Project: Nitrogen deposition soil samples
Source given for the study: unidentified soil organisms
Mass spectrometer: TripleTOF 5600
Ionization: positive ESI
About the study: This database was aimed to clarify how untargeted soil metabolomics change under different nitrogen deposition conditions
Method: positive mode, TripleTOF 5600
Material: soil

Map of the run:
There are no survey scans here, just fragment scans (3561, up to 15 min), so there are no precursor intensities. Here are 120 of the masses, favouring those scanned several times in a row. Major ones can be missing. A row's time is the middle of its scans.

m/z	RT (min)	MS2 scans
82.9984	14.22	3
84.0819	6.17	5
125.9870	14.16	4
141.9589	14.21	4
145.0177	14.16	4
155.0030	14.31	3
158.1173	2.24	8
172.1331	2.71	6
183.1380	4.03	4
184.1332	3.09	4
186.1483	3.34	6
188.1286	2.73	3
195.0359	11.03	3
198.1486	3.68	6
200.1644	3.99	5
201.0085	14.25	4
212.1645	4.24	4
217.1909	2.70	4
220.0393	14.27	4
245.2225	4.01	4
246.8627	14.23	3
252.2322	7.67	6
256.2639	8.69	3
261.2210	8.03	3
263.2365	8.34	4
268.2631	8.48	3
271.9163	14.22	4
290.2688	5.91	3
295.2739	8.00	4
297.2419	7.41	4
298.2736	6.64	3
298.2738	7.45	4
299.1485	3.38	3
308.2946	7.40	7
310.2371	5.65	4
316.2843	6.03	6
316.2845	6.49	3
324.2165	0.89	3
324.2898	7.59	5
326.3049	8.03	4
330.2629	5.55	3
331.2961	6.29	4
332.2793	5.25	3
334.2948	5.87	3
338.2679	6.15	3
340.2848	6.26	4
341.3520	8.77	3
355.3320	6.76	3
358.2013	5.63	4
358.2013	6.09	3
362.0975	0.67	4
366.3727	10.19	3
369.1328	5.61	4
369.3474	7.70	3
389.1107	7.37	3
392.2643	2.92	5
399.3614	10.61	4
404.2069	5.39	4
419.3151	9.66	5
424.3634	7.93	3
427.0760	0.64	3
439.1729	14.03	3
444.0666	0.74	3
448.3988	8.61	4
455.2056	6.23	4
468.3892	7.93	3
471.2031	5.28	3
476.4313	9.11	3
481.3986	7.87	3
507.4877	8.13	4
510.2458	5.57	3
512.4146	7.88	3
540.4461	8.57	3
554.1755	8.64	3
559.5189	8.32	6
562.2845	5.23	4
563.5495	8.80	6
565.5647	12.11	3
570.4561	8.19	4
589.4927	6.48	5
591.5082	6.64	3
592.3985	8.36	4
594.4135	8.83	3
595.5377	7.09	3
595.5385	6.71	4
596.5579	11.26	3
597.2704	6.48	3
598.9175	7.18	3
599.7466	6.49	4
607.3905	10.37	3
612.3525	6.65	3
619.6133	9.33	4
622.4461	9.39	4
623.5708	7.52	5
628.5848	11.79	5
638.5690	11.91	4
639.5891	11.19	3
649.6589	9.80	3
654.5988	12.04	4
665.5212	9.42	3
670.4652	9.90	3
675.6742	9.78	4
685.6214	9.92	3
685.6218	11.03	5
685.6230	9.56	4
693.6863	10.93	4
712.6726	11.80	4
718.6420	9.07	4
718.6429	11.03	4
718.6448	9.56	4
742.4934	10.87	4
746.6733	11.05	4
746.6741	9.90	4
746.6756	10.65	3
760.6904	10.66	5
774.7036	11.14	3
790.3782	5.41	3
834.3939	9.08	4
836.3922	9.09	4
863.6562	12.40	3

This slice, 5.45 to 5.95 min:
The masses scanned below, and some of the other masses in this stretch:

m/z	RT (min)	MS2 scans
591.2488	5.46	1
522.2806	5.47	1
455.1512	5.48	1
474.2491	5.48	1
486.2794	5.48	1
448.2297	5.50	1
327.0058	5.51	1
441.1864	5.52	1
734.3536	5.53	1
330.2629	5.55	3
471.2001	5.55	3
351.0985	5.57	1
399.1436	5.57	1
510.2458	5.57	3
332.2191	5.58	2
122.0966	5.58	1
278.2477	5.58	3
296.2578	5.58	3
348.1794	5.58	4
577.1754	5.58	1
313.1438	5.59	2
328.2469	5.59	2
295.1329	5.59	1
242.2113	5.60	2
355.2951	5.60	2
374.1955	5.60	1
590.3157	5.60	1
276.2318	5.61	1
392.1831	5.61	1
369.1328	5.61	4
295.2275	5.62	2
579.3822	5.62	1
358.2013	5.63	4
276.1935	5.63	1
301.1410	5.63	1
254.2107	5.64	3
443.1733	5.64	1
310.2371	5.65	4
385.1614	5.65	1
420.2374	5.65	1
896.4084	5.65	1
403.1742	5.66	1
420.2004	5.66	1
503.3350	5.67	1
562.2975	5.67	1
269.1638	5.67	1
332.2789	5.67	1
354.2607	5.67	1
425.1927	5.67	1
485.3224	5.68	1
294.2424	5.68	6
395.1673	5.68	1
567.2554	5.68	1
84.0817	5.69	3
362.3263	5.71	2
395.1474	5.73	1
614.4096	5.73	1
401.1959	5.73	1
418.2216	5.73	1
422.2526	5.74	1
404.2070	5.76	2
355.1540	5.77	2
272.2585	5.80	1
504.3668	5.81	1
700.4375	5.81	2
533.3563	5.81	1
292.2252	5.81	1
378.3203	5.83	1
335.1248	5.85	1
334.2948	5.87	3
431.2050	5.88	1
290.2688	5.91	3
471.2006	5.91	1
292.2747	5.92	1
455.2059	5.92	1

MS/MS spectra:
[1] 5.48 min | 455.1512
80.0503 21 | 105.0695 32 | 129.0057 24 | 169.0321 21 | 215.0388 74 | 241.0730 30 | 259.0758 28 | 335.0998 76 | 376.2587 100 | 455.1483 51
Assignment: By mass alone: 80.0503 C5H6N+. No formula scored well. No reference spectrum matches.

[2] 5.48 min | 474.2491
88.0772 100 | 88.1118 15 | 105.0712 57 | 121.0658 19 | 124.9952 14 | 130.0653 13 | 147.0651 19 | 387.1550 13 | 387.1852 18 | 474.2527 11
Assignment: By mass alone: 88.1118 C5H14N+, 88.0772 C4H10NO+. No formula scored well. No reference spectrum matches.

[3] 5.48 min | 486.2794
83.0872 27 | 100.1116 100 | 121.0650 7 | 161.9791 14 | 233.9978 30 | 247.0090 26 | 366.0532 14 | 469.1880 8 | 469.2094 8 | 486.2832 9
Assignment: By mass alone: 100.1116 C6H14N+, 83.0872 C6H11+. No formula scored well. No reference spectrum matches.

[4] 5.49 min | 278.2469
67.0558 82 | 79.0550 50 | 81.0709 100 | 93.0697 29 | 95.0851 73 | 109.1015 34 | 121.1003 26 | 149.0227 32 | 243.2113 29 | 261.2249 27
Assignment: Losses from the precursor: H2O + NH3 to 243.2113. Likely the lipid FA 18:3 amide (C18H31NO, [M+H]+).

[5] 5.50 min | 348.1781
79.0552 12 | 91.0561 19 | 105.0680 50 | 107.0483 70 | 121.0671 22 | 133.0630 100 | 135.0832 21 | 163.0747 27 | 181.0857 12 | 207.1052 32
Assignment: Composition C19H26NO5+; not identified further. This scan alone may not settle the call. Some main peaks are unassigned, so the spectrum may be mixed.

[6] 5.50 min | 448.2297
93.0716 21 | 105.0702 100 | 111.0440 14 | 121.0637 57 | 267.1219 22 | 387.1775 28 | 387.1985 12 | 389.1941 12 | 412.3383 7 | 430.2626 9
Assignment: By mass alone: 105.0702 C8H9+, 93.0716 C7H9+. No formula scored well. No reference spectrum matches.

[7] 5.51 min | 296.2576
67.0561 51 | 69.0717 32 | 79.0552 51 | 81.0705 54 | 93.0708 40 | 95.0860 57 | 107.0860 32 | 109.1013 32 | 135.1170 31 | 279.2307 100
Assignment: Composition C18H34NO2+; not identified further.

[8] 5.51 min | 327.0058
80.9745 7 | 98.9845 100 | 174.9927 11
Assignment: Best ion formula, uncertain: C9H19Cl3O4P+.

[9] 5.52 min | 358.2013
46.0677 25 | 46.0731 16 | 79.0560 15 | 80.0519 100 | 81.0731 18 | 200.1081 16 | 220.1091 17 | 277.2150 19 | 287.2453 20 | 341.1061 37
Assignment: Best ion formula, uncertain: C21H28NO4+. This scan alone may not settle the call. Some main peaks are unassigned, so the spectrum may be mixed.

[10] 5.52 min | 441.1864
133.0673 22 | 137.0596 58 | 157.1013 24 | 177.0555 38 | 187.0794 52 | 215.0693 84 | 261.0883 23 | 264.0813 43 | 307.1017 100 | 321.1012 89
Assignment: Best ion formula, uncertain: C25H29O7+. This scan alone may not settle the call.

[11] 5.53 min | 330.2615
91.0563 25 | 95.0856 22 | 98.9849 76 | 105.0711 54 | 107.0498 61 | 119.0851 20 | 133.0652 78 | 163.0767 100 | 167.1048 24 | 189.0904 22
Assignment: Best ion formula, uncertain: C18H36NO4+.

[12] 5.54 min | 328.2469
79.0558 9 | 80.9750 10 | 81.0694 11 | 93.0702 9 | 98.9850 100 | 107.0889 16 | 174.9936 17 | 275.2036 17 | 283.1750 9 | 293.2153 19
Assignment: Best ion formula, uncertain: C18H34NO4+. This scan alone may not settle the call. Some main peaks are unassigned, so the spectrum may be mixed.

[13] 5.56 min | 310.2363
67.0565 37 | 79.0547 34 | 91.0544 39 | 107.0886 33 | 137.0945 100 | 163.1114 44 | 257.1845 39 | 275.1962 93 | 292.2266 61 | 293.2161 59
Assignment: Losses from the precursor: H2O to 292.2266. Composition C18H32NO3+; not identified further. This scan alone may not settle the call.

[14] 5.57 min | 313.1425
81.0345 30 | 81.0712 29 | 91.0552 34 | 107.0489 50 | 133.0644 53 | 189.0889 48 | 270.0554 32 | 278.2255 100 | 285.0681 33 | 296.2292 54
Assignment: Best ion formula, uncertain: C19H21O4+.

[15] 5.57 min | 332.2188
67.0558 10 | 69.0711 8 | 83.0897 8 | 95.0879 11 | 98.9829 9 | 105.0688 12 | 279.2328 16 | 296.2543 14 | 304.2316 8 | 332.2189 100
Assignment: Composition C18H31NNaO3+; not identified further. Another ion of the same compound would help confirm this.

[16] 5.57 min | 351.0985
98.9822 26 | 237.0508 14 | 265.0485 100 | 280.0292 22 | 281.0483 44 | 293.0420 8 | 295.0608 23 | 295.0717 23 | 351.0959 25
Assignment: Candidate ion formulas, none certain: C19H15N2O5+ 0.15. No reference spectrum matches.

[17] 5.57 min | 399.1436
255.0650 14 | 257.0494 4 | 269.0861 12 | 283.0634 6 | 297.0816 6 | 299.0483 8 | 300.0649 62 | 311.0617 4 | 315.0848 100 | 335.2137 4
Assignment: Ion C22H23O7+, likely [M+H]+ of C22H22O7; structure open.

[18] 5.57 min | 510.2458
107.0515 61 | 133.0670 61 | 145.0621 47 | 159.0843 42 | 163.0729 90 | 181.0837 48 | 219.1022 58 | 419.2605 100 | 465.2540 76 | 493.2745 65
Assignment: Composition C29H36NO7+; not identified further. This scan alone may not settle the call. Some main peaks are unassigned, so the spectrum may be mixed.

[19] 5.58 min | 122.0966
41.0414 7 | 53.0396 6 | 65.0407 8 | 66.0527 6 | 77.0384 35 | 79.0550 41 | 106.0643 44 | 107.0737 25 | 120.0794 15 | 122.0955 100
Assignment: Ion C8H12N+, likely [M+H]+ of C8H11N; structure open. Class: Pyridines and derivatives.
Structure candidates for C8H11N [M+H]+, most likely first:
  2,4,6-Trimethylpyridine, Cc1cc(C)nc(C)c1, p=15%
  2,3,6-trimethylpyridine, Cc1ccc(C)c(C)n1, p=6%
  2,3,5-Trimethylpyridine, Cc1cnc(C)c(C)c1, p=4%
  something else, p=75%

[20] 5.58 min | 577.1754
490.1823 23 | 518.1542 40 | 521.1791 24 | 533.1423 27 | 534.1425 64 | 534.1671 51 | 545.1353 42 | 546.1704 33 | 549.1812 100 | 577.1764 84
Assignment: Losses from the precursor: CO to 549.1812, HNCO to 534.1671. No formula scored well. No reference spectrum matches.

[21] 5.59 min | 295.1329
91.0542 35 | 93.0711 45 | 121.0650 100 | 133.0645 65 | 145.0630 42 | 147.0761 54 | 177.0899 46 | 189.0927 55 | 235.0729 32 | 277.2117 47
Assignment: Best ion formula, uncertain: C19H19O3+. This scan alone may not settle the call.

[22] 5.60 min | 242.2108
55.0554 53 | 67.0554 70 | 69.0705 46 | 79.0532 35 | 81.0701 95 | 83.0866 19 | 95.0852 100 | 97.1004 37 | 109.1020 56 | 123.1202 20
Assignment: Composition C14H28NO2+; not identified further.

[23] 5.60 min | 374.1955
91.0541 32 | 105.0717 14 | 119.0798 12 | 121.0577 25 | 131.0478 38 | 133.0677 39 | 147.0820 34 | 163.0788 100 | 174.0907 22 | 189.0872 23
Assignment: By mass alone: 119.0798 C4H11N2O2+. No formula scored well. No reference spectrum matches.

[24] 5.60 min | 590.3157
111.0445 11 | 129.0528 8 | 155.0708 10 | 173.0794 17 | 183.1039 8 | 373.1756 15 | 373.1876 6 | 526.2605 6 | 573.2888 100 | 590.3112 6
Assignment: Ion C28H48NO12+, likely [M+NH4]+ of C28H44O12; structure open.
Structure candidates for C28H44O12 [M+NH4]+, most likely first:
  O=C1CCCCC(=O)OCCCCOC(=O)CCC(=O)OCCCCOC(=O)CCCCC(=O)OCCCCO1 (in silico), p=11%
  something else, p=89%

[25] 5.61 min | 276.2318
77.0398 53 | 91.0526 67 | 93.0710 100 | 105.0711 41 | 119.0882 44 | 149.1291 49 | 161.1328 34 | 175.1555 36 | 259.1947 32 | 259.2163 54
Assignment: Composition C18H30NO+; not identified further. Another ion of the same compound would help confirm this.

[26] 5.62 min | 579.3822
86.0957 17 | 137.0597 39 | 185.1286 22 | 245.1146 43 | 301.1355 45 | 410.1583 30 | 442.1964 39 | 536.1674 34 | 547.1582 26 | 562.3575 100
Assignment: Losses from the precursor: NH3 to 562.3575. By mass alone: 86.0957 C5H12N+. Candidate ion formulas, none certain: C28H55N2O10+ 0.17. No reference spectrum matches.

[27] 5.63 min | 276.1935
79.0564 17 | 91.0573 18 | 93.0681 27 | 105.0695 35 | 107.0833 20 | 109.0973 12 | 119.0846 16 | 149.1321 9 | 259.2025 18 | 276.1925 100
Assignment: Composition C15H27NNaO2+; not identified further. Another ion of the same compound would help confirm this.

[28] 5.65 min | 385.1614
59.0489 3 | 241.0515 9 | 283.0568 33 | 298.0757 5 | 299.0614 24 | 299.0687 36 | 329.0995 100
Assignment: Losses from the precursor: C4H8 to 329.0995. Best ion formula, uncertain: C20H26NaO6+.

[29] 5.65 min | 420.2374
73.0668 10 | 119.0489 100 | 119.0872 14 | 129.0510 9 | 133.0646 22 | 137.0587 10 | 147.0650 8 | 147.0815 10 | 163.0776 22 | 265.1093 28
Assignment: Best ion formula, uncertain: C23H34NO6+.

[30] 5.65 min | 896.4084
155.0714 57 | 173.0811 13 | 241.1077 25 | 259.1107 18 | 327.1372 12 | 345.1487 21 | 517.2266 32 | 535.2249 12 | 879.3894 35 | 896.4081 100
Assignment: Tentatively CC(O)CC(=O)OC(C)CC(=O)OC(C)CC(=O)OC(C)CC(=O)OC(C)CC(=O)OC(C)CC(=O)OC(C)CC(=O)OC(C)CC(=O)OC(C)CC(=O)OC(C)CC(=O)O (C40H62O21, [M+NH4]+). This scan alone may not settle the call.
Structure candidates for C40H62O21 [M+NH4]+, most likely first:
  CC(O)CC(=O)OC(C)CC(=O)OC(C)CC(=O)OC(C)CC(=O)OC(C)CC(=O)OC(C)CC(=O)OC(C)CC(=O)OC(C)CC(=O)OC(C)CC(=O)OC(C)CC(=O)O, p=67%
  something else, p=33%

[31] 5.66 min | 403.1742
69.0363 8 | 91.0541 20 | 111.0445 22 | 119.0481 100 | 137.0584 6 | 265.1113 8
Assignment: Ion C22H27O7+, likely [M+H]+ of C22H26O7; structure open.
Structure candidates for C22H26O7 [M+H]+, most likely first:
  Cc1ccc(C2OC3COC(c4ccc(CO)cc4)OC3C(C(O)CO)O2)cc1 (in silico), p=6%
  Cc1ccc(C2OCC3OC(c4ccc(CO)cc4)OC(C(O)CO)C3O2)cc1 (in silico), p=4%
  Cc1ccc(C(=O)OCC(O)C(O)C(O)C2COC(c3ccc(C)cc3)O2)cc1 (in silico), p=4%
  something else, p=86%

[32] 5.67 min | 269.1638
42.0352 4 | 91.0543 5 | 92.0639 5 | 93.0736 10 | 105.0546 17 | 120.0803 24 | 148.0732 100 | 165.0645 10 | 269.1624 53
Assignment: Michler`s ketone, C17H20N2O, [M+H]+, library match (level 2). SMILES c1(N(C)C)ccc(C(=O)c2ccc(N(C)C)cc2)cc1. Class: Benzenoids > Benzene and substituted derivatives.

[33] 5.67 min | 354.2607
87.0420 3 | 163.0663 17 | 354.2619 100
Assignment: Best ion formula, uncertain: C18H37NNaO4+. Another ion of the same compound would help confirm this.

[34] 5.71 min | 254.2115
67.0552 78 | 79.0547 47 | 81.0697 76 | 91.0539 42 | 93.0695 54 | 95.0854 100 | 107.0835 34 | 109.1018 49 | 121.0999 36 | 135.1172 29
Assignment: Composition C15H28NO2+; not identified further.

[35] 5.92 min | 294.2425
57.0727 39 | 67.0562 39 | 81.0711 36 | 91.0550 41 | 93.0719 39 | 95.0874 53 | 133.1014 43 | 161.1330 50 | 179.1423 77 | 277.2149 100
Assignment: Composition C18H32NO2+; not identified further.

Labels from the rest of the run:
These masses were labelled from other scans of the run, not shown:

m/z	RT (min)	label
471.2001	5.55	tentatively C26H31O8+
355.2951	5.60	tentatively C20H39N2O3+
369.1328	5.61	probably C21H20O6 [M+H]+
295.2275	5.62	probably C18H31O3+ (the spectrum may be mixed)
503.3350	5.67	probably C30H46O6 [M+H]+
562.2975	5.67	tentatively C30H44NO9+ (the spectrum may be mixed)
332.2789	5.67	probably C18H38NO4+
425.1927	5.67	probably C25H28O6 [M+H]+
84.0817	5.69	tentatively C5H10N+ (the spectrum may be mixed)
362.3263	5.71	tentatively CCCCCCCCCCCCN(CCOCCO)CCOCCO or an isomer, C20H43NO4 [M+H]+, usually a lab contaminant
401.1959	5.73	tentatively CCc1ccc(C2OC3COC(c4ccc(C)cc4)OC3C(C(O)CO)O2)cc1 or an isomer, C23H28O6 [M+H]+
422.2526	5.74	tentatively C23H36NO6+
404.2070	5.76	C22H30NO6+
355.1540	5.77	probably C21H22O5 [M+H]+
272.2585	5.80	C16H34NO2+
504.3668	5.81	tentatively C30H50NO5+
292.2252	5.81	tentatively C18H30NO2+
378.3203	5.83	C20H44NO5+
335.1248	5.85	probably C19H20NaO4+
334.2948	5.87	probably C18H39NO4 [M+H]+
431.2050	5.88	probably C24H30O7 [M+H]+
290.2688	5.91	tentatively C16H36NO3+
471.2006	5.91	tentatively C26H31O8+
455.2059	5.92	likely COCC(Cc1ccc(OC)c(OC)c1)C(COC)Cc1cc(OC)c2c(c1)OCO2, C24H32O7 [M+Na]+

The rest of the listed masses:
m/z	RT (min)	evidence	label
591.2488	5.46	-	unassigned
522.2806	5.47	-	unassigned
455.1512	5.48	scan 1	unassigned
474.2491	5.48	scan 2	unassigned
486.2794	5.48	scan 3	unassigned
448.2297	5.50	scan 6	unassigned
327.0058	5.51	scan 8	tentatively C9H19Cl3O4P+
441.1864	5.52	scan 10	tentatively C25H29O7+
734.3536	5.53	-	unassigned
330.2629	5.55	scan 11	tentatively C18H36NO4+
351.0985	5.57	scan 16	unassigned
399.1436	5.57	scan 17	probably C22H22O7 [M+H]+
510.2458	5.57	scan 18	probably C29H36NO7+ (the spectrum may be mixed)
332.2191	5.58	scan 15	probably C18H31NNaO3+
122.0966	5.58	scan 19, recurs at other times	probably C8H11N [M+H]+ (perhaps background, or a peak's tail)
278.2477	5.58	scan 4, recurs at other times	likely FA 18:3 amide, C18H31NO [M+H]+ (perhaps background, or a peak's tail)
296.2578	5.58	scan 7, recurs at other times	C18H34NO2+ (perhaps background, or a peak's tail)
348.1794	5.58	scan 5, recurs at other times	probably C19H26NO5+ (the spectrum may be mixed) (perhaps background, or a peak's tail)
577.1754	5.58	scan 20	unassigned
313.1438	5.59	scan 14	tentatively C19H21O4+
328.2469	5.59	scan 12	tentatively C18H34NO4+ (the spectrum may be mixed)
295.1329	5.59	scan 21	tentatively C19H19O3+
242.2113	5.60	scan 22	C14H28NO2+
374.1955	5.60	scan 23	unassigned
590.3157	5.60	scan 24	probably C28H44O12 [M+NH4]+
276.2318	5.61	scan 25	probably C18H30NO+
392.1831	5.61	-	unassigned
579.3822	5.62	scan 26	unassigned
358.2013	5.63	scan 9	tentatively C21H28NO4+ (the spectrum may be mixed)
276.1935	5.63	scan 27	probably C15H27NNaO2+
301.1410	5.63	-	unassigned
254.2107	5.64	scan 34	C15H28NO2+
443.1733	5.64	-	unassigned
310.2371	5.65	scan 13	probably C18H32NO3+
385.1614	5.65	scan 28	tentatively C20H26NaO6+
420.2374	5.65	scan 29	tentatively C23H34NO6+
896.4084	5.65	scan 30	tentatively CC(O)CC(=O)OC(C)CC(=O)OC(C)CC(=O)OC(C)CC(=O)OC(C)CC(=O)OC(C)CC(=O)OC(C)CC(=O)OC(C)CC(=O)OC(C)CC(=O)OC(C)CC(=O)O, C40H62O21 [M+NH4]+
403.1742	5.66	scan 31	probably C22H26O7 [M+H]+
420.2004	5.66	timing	probably [M+NH4]+ of the molecule that gives 403.1742 (C22H26O7)
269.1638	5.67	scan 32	putatively Michler`s ketone, C17H20N2O [M+H]+, usually a lab contaminant
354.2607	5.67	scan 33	tentatively C18H37NNaO4+
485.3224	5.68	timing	probably [M+H-H2O]+ of the molecule that gives 503.3350 (C30H46O6)
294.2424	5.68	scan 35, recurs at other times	C18H32NO2+ (perhaps background, or a peak's tail)
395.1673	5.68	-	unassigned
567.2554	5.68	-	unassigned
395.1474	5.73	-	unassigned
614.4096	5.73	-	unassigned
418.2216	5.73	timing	probably [M+NH4]+ of the molecule that gives 401.1959 (C23H28O6)
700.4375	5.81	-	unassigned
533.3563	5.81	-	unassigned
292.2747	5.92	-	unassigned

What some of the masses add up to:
- At 5.66 min, 2 masses probably come from one molecule, C22H26O7: 403.1742 [M+H]+ and 420.2004 [M+NH4]+.
- At 5.67 min, 2 masses probably come from one molecule, C30H46O6: 503.3350 [M+H]+ and 485.3224 [M+H-H2O]+.
- At 5.73 min, 2 masses probably come from one molecule, tentatively CCc1ccc(C2OC3COC(c4ccc(C)cc4)OC3C(C(O)CO)O2)cc1 or an isomer (C23H28O6): 401.1959 [M+H]+ and 418.2216 [M+NH4]+.